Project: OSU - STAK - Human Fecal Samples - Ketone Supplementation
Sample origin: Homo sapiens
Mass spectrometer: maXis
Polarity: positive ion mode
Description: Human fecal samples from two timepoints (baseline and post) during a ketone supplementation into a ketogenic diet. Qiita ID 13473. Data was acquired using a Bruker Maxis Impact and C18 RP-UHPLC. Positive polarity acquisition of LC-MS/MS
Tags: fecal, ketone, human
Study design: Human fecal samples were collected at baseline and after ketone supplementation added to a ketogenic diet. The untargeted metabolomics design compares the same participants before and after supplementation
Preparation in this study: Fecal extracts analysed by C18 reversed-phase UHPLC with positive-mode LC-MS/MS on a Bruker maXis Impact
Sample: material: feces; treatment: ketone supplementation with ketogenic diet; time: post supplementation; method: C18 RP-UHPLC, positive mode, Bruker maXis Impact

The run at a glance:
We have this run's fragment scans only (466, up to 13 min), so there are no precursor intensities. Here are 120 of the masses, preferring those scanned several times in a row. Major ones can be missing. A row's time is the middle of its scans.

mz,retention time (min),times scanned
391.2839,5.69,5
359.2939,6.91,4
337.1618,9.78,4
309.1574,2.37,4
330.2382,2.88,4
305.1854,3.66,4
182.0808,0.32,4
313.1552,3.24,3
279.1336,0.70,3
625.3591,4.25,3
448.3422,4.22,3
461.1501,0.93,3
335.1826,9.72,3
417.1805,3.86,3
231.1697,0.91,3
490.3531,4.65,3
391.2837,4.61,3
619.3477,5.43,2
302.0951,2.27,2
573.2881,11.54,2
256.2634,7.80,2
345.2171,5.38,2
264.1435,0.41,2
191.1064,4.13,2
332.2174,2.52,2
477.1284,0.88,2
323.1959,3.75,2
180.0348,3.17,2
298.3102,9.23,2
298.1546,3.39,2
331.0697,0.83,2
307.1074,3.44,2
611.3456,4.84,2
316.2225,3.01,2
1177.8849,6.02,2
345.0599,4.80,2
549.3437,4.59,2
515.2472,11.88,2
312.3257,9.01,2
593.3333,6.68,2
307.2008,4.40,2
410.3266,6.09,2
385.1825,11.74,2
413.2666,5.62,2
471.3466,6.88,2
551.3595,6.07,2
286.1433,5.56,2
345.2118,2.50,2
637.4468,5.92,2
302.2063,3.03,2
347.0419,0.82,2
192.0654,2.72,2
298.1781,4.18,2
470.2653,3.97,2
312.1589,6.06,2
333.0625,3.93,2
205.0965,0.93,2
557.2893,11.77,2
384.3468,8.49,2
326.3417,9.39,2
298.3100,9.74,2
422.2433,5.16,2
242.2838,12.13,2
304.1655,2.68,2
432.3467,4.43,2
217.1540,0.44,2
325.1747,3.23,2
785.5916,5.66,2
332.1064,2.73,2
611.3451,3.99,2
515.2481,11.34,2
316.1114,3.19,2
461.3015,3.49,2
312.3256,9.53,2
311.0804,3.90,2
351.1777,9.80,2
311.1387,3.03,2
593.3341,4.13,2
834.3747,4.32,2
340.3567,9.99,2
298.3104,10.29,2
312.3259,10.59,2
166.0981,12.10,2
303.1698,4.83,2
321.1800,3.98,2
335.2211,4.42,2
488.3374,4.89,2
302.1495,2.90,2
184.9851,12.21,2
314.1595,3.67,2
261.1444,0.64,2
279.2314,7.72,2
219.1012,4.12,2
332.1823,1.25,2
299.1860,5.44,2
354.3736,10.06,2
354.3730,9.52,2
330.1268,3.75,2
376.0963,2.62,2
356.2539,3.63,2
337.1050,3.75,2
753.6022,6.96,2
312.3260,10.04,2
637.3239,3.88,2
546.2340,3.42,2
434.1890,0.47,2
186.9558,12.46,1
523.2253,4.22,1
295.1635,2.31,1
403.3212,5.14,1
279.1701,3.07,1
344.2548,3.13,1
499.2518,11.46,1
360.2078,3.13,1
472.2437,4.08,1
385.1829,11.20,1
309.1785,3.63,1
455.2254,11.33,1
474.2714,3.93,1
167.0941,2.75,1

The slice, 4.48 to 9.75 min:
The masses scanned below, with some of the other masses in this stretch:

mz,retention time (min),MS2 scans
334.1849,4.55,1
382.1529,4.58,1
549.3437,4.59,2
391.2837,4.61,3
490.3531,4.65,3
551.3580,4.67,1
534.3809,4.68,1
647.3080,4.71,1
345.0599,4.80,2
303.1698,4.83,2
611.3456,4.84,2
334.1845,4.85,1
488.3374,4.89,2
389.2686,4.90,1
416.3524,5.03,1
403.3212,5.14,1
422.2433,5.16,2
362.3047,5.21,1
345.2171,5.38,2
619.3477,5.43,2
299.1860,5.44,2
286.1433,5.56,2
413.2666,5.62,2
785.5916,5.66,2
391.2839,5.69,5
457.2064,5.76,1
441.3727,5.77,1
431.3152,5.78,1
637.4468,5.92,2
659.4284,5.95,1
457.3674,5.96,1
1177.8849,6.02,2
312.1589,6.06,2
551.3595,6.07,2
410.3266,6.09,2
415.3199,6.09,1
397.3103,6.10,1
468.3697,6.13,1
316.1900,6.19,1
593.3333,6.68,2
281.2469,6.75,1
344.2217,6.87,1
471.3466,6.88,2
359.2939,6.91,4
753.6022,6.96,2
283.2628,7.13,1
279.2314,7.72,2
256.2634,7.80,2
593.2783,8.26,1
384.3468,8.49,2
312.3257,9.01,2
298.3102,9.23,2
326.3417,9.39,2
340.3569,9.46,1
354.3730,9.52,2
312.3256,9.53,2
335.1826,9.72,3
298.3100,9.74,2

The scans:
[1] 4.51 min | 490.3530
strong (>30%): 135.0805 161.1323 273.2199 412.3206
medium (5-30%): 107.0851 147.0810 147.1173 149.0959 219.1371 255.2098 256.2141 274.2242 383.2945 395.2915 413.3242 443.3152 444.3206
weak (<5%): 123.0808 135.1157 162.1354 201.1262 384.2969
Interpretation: C29H48NO5+; most likely C29H47NO5 as [M+H]+. No structure assigned.
Structure candidates for C29H47NO5 [M+H]+, most likely first: CC(=O)OC1CC(CO)CNC12OC1CC3C4CCC5CC(O)CCC5(C)C4CCC3(C)C1C2C (in silico) 0.10; something else 0.90
Annotated peaks: 107.0851 C8H11+; 135.0805 C9H11O+; 147.0810 C10H11O+; 147.1173 C11H15+; 149.0959 C10H13O+; 161.1323 C12H17+; 219.1371 C14H19O2+; 255.2098 C19H27+; 383.2945 C26H39O2+; 412.3206 C27H42NO2+ loss of C2H6O3; 443.3152 C28H43O4+ loss of CH5NO

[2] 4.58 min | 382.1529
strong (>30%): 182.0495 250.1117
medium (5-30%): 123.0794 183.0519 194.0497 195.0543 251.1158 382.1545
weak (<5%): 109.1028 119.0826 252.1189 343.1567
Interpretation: [M+H]+ of C16H23N5O4S, probably CSc1nc(NCC=C(C)C)c2ncn(C3OC(CO)C(O)C3O)c2n1.
Structure candidates for C16H23N5O4S [M+H]+, most likely first: CSc1nc(NCC=C(C)C)c2ncn(C3OC(CO)C(O)C3O)c2n1 0.74; something else 0.26
Annotated peaks: 182.0495 C6H8N5S+; 194.0497 C7H8N5S+; 250.1117 C11H16N5S+ (piece *n1cnc2c(NCC=C(C)C)nc(SC)nc21); 382.1545 C16H24N5O4S+ precursor

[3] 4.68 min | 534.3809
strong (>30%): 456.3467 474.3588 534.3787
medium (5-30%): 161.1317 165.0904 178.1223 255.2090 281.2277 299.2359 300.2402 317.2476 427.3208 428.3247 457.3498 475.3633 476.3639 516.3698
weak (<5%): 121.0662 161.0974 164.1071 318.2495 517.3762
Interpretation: C31H52NO6+; most likely C31H51NO6 as [M+H]+. No structure assigned.
Annotated peaks: 161.1317 C12H17+; 165.0904 C10H13O2+; 178.1223 C11H16NO+; 281.2277 C21H29+; 299.2359 C21H31O+; 317.2476 C21H33O2+; 427.3208 C28H43O3+; 456.3467 C29H46NO3+ loss of C2H6O3; 474.3588 C29H48NO4+ loss of C2H4O2; 516.3698 C31H50NO5+ loss of H2O; 534.3787 C31H52NO6+ precursor

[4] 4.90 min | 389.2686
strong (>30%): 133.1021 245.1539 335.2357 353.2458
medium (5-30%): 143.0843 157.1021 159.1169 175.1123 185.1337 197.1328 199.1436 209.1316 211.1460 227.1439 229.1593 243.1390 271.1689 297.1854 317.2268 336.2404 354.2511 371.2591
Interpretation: [M+H-H2O]+ of C24H38O5; best candidate, uncertain: 7-Ketodeoxycholic acid, CC(CCC(=O)O)C1CCC2C3C(=O)CC4CC(O)CCC4(C)C3CC(O)C12C. Class: Steroids and steroid derivatives.
Structure candidates, most likely first: 7-Ketodeoxycholic acid, CC(CCC(=O)O)C1CCC2C3C(=O)CC4CC(O)CCC4(C)C3CC(O)C12C as [M+H-H2O]+ 0.65; 3,12-Diketocholanic acid, CC(CCC(=O)O)C1CCC2C3CCC4CC(=O)CCC4(C)C3CC(=O)C12C as [M+H]+ 0.08; something else 0.27
Annotated peaks: 133.1021 C10H13+; 157.1021 C12H13+; 159.1169 C12H15+; 175.1123 C12H15O+; 197.1328 C15H17+; 209.1316 C16H17+; 227.1439 C16H19O+; 229.1593 C16H21O+; 243.1390 C16H19O2+; 245.1539 C16H21O2+; 271.1689 C18H23O2+; 317.2268 C24H29+; 335.2357 C24H31O+ loss of 3 H2O; 371.2591 C24H35O3+ loss of H2O

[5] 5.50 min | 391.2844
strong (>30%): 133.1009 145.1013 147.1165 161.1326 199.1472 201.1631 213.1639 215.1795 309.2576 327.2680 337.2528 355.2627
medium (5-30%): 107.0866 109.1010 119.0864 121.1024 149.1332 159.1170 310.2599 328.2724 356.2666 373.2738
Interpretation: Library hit: 12-Ketolithocholic acid; C24H38O4; [M+H]+; CC(CCC(=O)O)C1CCC2C3CCC4CC(O)CCC4(C)C3CC(=O)C12C.
Annotated peaks: 107.0866 C8H11+; 109.1010 C8H13+; 119.0864 C9H11+; 133.1009 C10H13+; 145.1013 C11H13+; 147.1165 C11H15+; 149.1332 C11H17+; 159.1170 C12H15+; 161.1326 C12H17+; 201.1631 C15H21+; 213.1639 C16H21+; 215.1795 C16H23+; 309.2576 C23H33+; 327.2680 C23H35O+ loss of CH2O2 + H2O; 337.2528 C24H33O+ loss of 3 H2O; 355.2627 C24H35O2+ loss of 2 H2O; 373.2738 C24H37O3+ loss of H2O

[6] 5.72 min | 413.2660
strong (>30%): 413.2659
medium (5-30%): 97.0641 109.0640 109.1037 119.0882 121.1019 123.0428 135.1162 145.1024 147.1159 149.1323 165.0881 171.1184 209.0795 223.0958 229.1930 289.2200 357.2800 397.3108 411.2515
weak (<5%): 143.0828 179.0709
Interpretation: This mass peaks at the same time as that of scan 5, and together they fit one molecule, C24H38O4, as [M+H]+ there and [M+Na]+ here. That would make the ion C24H38NaO4+.

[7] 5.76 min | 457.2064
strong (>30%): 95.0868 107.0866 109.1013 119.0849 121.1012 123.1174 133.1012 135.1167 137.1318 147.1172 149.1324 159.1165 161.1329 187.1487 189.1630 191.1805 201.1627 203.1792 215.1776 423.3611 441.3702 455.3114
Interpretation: Ion formula probably C22H33O10+. The call may need more than this one scan.
Annotated peaks: 109.1013 C8H13+; 119.0849 C9H11+; 121.1012 C9H13+; 123.1174 C9H15+; 133.1012 C10H13+; 135.1167 C10H15+; 137.1318 C10H17+; 147.1172 C11H15+; 149.1324 C11H17+; 159.1165 C12H15+; 161.1329 C12H17+; 187.1487 C14H19+; 189.1630 C14H21+; 191.1805 C14H23+; 203.1792 C15H23+

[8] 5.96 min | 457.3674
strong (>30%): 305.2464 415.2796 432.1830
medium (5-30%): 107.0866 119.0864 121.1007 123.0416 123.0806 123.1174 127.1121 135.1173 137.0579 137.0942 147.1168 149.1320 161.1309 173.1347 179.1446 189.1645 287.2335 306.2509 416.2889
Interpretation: Ion formula probably C30H49O3+. This scan alone may not settle the call.
Annotated peaks: 107.0866 C8H11+; 119.0864 C9H11+; 121.1007 C9H13+; 123.0806 C8H11O+; 123.1174 C9H15+; 127.1121 C8H15O+; 135.1173 C10H15+; 147.1168 C11H15+; 149.1320 C11H17+; 189.1645 C14H21+; 305.2464 C20H33O2+

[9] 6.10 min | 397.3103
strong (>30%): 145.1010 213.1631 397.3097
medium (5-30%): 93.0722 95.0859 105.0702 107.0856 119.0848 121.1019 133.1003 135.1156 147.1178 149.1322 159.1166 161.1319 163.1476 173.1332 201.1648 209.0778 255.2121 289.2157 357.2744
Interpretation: C27H41O2+; most likely C27H44O4 as [M+H-2H2O]+. No structure assigned.
Annotated peaks: 95.0859 C7H11+; 105.0702 C8H9+; 107.0856 C8H11+; 119.0848 C9H11+; 121.1019 C9H13+; 145.1010 C11H13+; 147.1178 C11H15+; 149.1322 C11H17+; 159.1166 C12H15+; 161.1319 C12H17+; 163.1476 C12H19+; 173.1332 C13H17+; 201.1648 C15H21+; 213.1631 C16H21+; 255.2121 C19H27+; 289.2157 C19H29O2+; 397.3097 C27H41O2+ precursor

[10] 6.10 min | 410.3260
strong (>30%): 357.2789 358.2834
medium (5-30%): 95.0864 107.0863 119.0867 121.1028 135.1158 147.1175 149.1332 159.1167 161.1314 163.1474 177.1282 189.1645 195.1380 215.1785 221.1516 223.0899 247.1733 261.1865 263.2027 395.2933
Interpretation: C24H44NO4+; most likely C24H40O4 as [M+NH4]+. No structure assigned.
Structure candidates for C24H40O4 [M+NH4]+, most likely first: Hyodeoxycholic acid, CC(CCC(=O)O)C1CCC2C3CC(O)C4CC(O)CCC4(C)C3CCC12C 0.07; Deoxycholic acid, CC(CCC(=O)O)C1CCC2C3CCC4CC(O)CCC4(C)C3CC(O)C12C 0.05; ChenoDeoxyCholic acid, CC(CCC(=O)O)C1CCC2C3C(O)CC4CC(O)CCC4(C)C3CCC12C 0.04; something else 0.84
Annotated peaks: 95.0864 C7H11+; 107.0863 C8H11+; 147.1175 C11H15+; 149.1332 C11H17+; 159.1167 C12H15+; 163.1474 C12H19+; 177.1282 C12H17O+; 189.1645 C14H21+; 195.1380 C12H19O2+; 215.1785 C16H23+; 357.2789 C24H37O2+ loss of 2 H2O + NH3

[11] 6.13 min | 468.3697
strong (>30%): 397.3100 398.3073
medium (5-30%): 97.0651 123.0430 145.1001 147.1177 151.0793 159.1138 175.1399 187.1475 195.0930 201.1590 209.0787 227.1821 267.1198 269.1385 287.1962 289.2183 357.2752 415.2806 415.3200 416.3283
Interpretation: The ion is C27H50NO5+. This scan alone may not settle the call.
Annotated peaks: 97.0651 C6H9O+; 147.1177 C11H15+; 187.1475 C14H19+; 269.1385 C14H21O5+; 397.3100 C27H41O2+; 398.3073 C26H40NO2+; 415.3200 C27H43O3+ loss of 2 H2O + NH3

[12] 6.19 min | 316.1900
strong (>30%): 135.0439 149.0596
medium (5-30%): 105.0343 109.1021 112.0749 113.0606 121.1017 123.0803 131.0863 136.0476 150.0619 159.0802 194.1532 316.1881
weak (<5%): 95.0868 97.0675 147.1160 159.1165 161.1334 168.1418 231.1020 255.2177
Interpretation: [M+H]+ of C19H25NO3, probably piperettine, O=C(CCCCC=Cc1ccc2c(c1)OCO2)N1CCCCC1.
Structure candidates for C19H25NO3 [M+H]+, most likely first: piperettine, O=C(CCCCC=Cc1ccc2c(c1)OCO2)N1CCCCC1 0.75; something else 0.25
Annotated peaks: 105.0343 C7H5O+; 109.1021 C8H13+; 112.0749 C6H10NO+ (piece *C(=O)N1CCCCC1); 113.0606 C6H9O2+; 121.1017 C9H13+; 123.0803 C8H11O+; 131.0863 C10H11+; 135.0439 C8H7O2+; 147.1160 C11H15+; 149.0596 C9H9O2+ (piece *C=Cc1ccc2c(c1)OCO2); 159.0802 C11H11O+; 159.1165 C12H15+; 161.1334 C12H17+; 194.1532 C12H20NO+ (piece *C=CCCCCC(=O)N1CCCCC1); 316.1881 C19H26NO3+ precursor

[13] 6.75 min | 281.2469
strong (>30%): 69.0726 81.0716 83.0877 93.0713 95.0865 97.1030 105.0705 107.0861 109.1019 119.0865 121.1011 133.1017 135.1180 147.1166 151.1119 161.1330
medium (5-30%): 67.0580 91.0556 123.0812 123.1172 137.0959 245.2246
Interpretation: The ion is C18H33O2+. Class: Fatty Acyls. This scan alone may not settle the call.
Annotated peaks: 95.0865 C7H11+; 105.0705 C8H9+; 107.0861 C8H11+; 109.1019 C8H13+; 119.0865 C9H11+; 121.1011 C9H13+; 123.0812 C8H11O+; 123.1172 C9H15+; 133.1017 C10H13+; 137.0959 C9H13O+; 147.1166 C11H15+; 151.1119 C10H15O+

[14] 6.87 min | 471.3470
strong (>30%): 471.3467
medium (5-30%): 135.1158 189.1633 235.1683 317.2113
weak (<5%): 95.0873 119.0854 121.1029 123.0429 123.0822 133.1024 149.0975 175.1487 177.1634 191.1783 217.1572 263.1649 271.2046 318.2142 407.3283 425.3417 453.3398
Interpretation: Tentatively enoxolone, CC1(C(=O)O)CCC2(C)CCC3(C)C(=CC(=O)C4C5(C)CCC(O)C(C)(C)C5CCC43C)C2C1 or a related isomer (C30H46O4, [M+H]+). This scan alone may not settle the call.
Structure candidates for C30H46O4 [M+H]+, most likely first: enoxolone, CC1(C(=O)O)CCC2(C)CCC3(C)C(=CC(=O)C4C5(C)CCC(O)C(C)(C)C5CCC43C)C2C1 0.25; CC1(C)CCC2(C(=O)O)CCC3(C)C(=CC(=O)C4C5(C)CCC(O)C(C)(C)C5CCC43C)C2C1 0.08; Obtusilin, CC1CCC2(C(=O)O)CCC3(C)C(=CC(=O)C4C5(C)CCC(O)C(C)(C)C5CCC43C)C2C1C 0.04; CC1(OC=O)CCC2(C)CCC3(C)C(=CC(=O)C4C5(C)CCC(O)C(C)(C)C5CCC43C)C2C1 0.04; something else 0.59
Annotated peaks: 119.0854 C9H11+; 175.1487 C13H19+; 177.1634 C13H21+; 189.1633 C14H21+; 235.1683 C15H23O2+; 263.1649 C16H23O3+; 271.2046 C19H27O+; 317.2113 C20H29O3+; 425.3417 C29H45O2+ loss of CH2O2; 471.3467 C30H47O4+ precursor

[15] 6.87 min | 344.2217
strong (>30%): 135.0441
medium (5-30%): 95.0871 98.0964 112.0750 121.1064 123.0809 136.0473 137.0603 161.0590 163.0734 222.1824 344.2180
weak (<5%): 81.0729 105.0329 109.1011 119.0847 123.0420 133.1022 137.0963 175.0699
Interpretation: [M+H]+ of C21H29NO3, probably Piperolein B, O=C(CCCCCCC=Cc1ccc2c(c1)OCO2)N1CCCCC1.
Structure candidates for C21H29NO3 [M+H]+, most likely first: Piperolein B, O=C(CCCCCCC=Cc1ccc2c(c1)OCO2)N1CCCCC1 0.77; something else 0.23
Annotated peaks: 98.0964 C6H12N+; 109.1011 C8H13+; 112.0750 C6H10NO+ (piece *C(=O)N1CCCCC1); 123.0809 C8H11O+; 135.0441 C8H7O2+; 137.0603 C8H9O2+; 137.0963 C9H13O+; 161.0590 C10H9O2+ (piece *CC=Cc1ccc2c(c1)OCO2)

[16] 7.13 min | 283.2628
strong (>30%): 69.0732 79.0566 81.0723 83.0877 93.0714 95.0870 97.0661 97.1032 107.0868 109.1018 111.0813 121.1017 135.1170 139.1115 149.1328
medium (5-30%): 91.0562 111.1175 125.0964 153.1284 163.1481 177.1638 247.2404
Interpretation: The ion is C18H35O2+. This scan alone may not settle the call.

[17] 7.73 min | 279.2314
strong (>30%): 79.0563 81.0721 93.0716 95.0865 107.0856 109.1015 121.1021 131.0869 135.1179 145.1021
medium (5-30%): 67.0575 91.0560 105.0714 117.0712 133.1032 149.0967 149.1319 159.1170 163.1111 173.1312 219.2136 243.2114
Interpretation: The ion is C18H31O2+. This scan alone may not settle the call.

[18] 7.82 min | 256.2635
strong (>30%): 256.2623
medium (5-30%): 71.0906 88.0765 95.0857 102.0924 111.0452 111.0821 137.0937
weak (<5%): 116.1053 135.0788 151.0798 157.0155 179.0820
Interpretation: C16H34NO+; most likely C16H33NO as [M+H]+. No structure assigned.

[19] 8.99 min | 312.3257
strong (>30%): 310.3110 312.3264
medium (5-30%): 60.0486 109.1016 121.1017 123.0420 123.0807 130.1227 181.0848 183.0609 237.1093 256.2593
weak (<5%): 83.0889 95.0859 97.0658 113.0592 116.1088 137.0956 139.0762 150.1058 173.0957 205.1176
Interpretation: C20H42NO+; most likely C20H41NO as [M+H]+. No structure assigned.

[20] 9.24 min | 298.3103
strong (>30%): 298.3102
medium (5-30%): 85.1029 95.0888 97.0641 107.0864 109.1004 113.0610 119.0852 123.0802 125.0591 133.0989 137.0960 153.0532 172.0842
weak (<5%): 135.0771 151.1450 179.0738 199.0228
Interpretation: The ion is C19H40NO+. This scan alone may not settle the call.

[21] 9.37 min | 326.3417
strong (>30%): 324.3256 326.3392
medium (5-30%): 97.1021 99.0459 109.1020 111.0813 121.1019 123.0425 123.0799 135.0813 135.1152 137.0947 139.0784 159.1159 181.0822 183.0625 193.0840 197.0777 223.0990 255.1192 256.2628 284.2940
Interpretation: Formula candidates: C21H44NO+, score 0.67. Top candidate: [M+H]+ of C21H43NO. If C21H44NO+: assigned product ions: 284.2940 C18H38NO+, 256.2628 C16H34NO+, 121.1019 C9H13+, 111.0813 C7H11O+, 109.1020 C8H13+, 97.1021 C7H13+.

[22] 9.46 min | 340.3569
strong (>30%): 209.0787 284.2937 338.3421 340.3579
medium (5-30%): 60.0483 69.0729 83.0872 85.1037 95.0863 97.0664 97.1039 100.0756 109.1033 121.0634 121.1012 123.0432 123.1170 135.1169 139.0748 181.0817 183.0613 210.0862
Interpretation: Ion formula probably C22H46NO+.

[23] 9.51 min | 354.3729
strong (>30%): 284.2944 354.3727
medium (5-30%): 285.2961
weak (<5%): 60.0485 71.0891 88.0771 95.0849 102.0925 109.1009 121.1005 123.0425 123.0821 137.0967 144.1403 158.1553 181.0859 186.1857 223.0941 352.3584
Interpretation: [M+H]+ of C23H47NO; probably amylamine-C18:0, CCCCCCCCCCCCCCCCCC(=O)NCCCCC or a near isomer. This scan alone may not settle the call.
Structure candidates for C23H47NO [M+H]+, most likely first: amylamine-C18:0, CCCCCCCCCCCCCCCCCC(=O)NCCCCC 0.14; N-(3-methylbutyl)octadecanamide, CCCCCCCCCCCCCCCCCC(=O)NCCC(C)C 0.10; something else 0.76
Annotated peaks: 284.2944 C18H38NO+ loss of C5H10; 354.3727 C23H48NO+ precursor

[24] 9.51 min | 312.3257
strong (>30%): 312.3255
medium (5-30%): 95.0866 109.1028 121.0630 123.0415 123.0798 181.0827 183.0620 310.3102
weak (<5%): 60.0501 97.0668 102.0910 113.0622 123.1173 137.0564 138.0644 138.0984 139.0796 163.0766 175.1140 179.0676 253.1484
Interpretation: Ion formula probably C20H42NO+.

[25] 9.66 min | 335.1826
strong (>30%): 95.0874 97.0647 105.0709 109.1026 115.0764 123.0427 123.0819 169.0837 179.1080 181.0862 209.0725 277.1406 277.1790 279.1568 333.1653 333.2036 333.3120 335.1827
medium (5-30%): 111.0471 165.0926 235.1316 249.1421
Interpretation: Ion formula probably C17H28NaO5+. This scan alone may not settle the call.

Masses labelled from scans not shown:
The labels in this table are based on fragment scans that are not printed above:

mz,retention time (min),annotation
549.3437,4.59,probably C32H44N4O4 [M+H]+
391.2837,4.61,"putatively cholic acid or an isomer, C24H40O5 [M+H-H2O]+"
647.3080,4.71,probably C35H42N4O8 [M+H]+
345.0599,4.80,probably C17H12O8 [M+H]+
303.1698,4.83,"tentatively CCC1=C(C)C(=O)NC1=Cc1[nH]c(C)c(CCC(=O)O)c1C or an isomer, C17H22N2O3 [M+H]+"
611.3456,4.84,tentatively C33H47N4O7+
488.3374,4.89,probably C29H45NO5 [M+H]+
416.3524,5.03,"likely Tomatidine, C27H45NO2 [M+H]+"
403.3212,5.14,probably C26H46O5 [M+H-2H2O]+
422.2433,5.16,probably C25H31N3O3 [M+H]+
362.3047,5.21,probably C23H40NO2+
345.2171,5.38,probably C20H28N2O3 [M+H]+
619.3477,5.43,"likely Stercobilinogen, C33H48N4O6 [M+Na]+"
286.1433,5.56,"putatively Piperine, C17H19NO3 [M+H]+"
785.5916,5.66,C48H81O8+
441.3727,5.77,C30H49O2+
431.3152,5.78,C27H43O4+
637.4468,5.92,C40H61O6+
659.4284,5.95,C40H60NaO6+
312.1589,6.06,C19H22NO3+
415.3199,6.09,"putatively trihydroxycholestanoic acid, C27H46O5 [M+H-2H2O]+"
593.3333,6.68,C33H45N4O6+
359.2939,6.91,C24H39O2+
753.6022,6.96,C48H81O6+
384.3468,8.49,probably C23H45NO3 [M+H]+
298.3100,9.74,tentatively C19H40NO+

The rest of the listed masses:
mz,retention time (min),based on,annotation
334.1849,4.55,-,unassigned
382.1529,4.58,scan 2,"likely CSc1nc(NCC=C(C)C)c2ncn(C3OC(CO)C(O)C3O)c2n1, C16H23N5O4S [M+H]+"
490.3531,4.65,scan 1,probably C29H47NO5 [M+H]+
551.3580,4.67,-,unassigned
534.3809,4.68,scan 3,probably C31H51NO6 [M+H]+
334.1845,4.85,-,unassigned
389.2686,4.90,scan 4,"tentatively 7-Ketodeoxycholic acid, C24H38O5 [M+H-H2O]+"
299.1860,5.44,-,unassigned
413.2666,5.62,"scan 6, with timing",probably [M+Na]+ of the molecule that gives 391.2839 (putatively 12-Ketolithocholic acid)
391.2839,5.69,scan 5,"putatively 12-Ketolithocholic acid, C24H38O4 [M+H]+"
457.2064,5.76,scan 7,tentatively C22H33O10+
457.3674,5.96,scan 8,tentatively C30H49O3+
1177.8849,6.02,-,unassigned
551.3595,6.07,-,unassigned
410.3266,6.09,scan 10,probably C24H40O4 [M+NH4]+
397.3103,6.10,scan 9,probably C27H44O4 [M+H-2H2O]+
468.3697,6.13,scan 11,probably C27H50NO5+
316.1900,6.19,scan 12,"likely piperettine, C19H25NO3 [M+H]+"
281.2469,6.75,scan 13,probably C18H33O2+
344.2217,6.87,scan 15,"likely Piperolein B, C21H29NO3 [M+H]+"
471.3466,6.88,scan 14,"tentatively enoxolone or an isomer, C30H46O4 [M+H]+"
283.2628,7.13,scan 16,probably C18H35O2+
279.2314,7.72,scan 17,probably C18H31O2+
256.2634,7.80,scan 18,probably C16H33NO [M+H]+
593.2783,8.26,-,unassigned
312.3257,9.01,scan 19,probably C20H41NO [M+H]+
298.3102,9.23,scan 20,probably C19H40NO+
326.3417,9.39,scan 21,unassigned
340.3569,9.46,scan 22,tentatively C22H46NO+
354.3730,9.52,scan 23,"likely amylamine-C18:0 or an isomer, C23H47NO [M+H]+"
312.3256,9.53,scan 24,tentatively C20H42NO+
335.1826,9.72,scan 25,tentatively C17H28NaO5+

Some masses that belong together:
- At 5.69 min, 2 masses probably come from one molecule, putatively 12-Ketolithocholic acid (C24H38O4): 391.2839 [M+H]+ and 413.2666 [M+Na]+.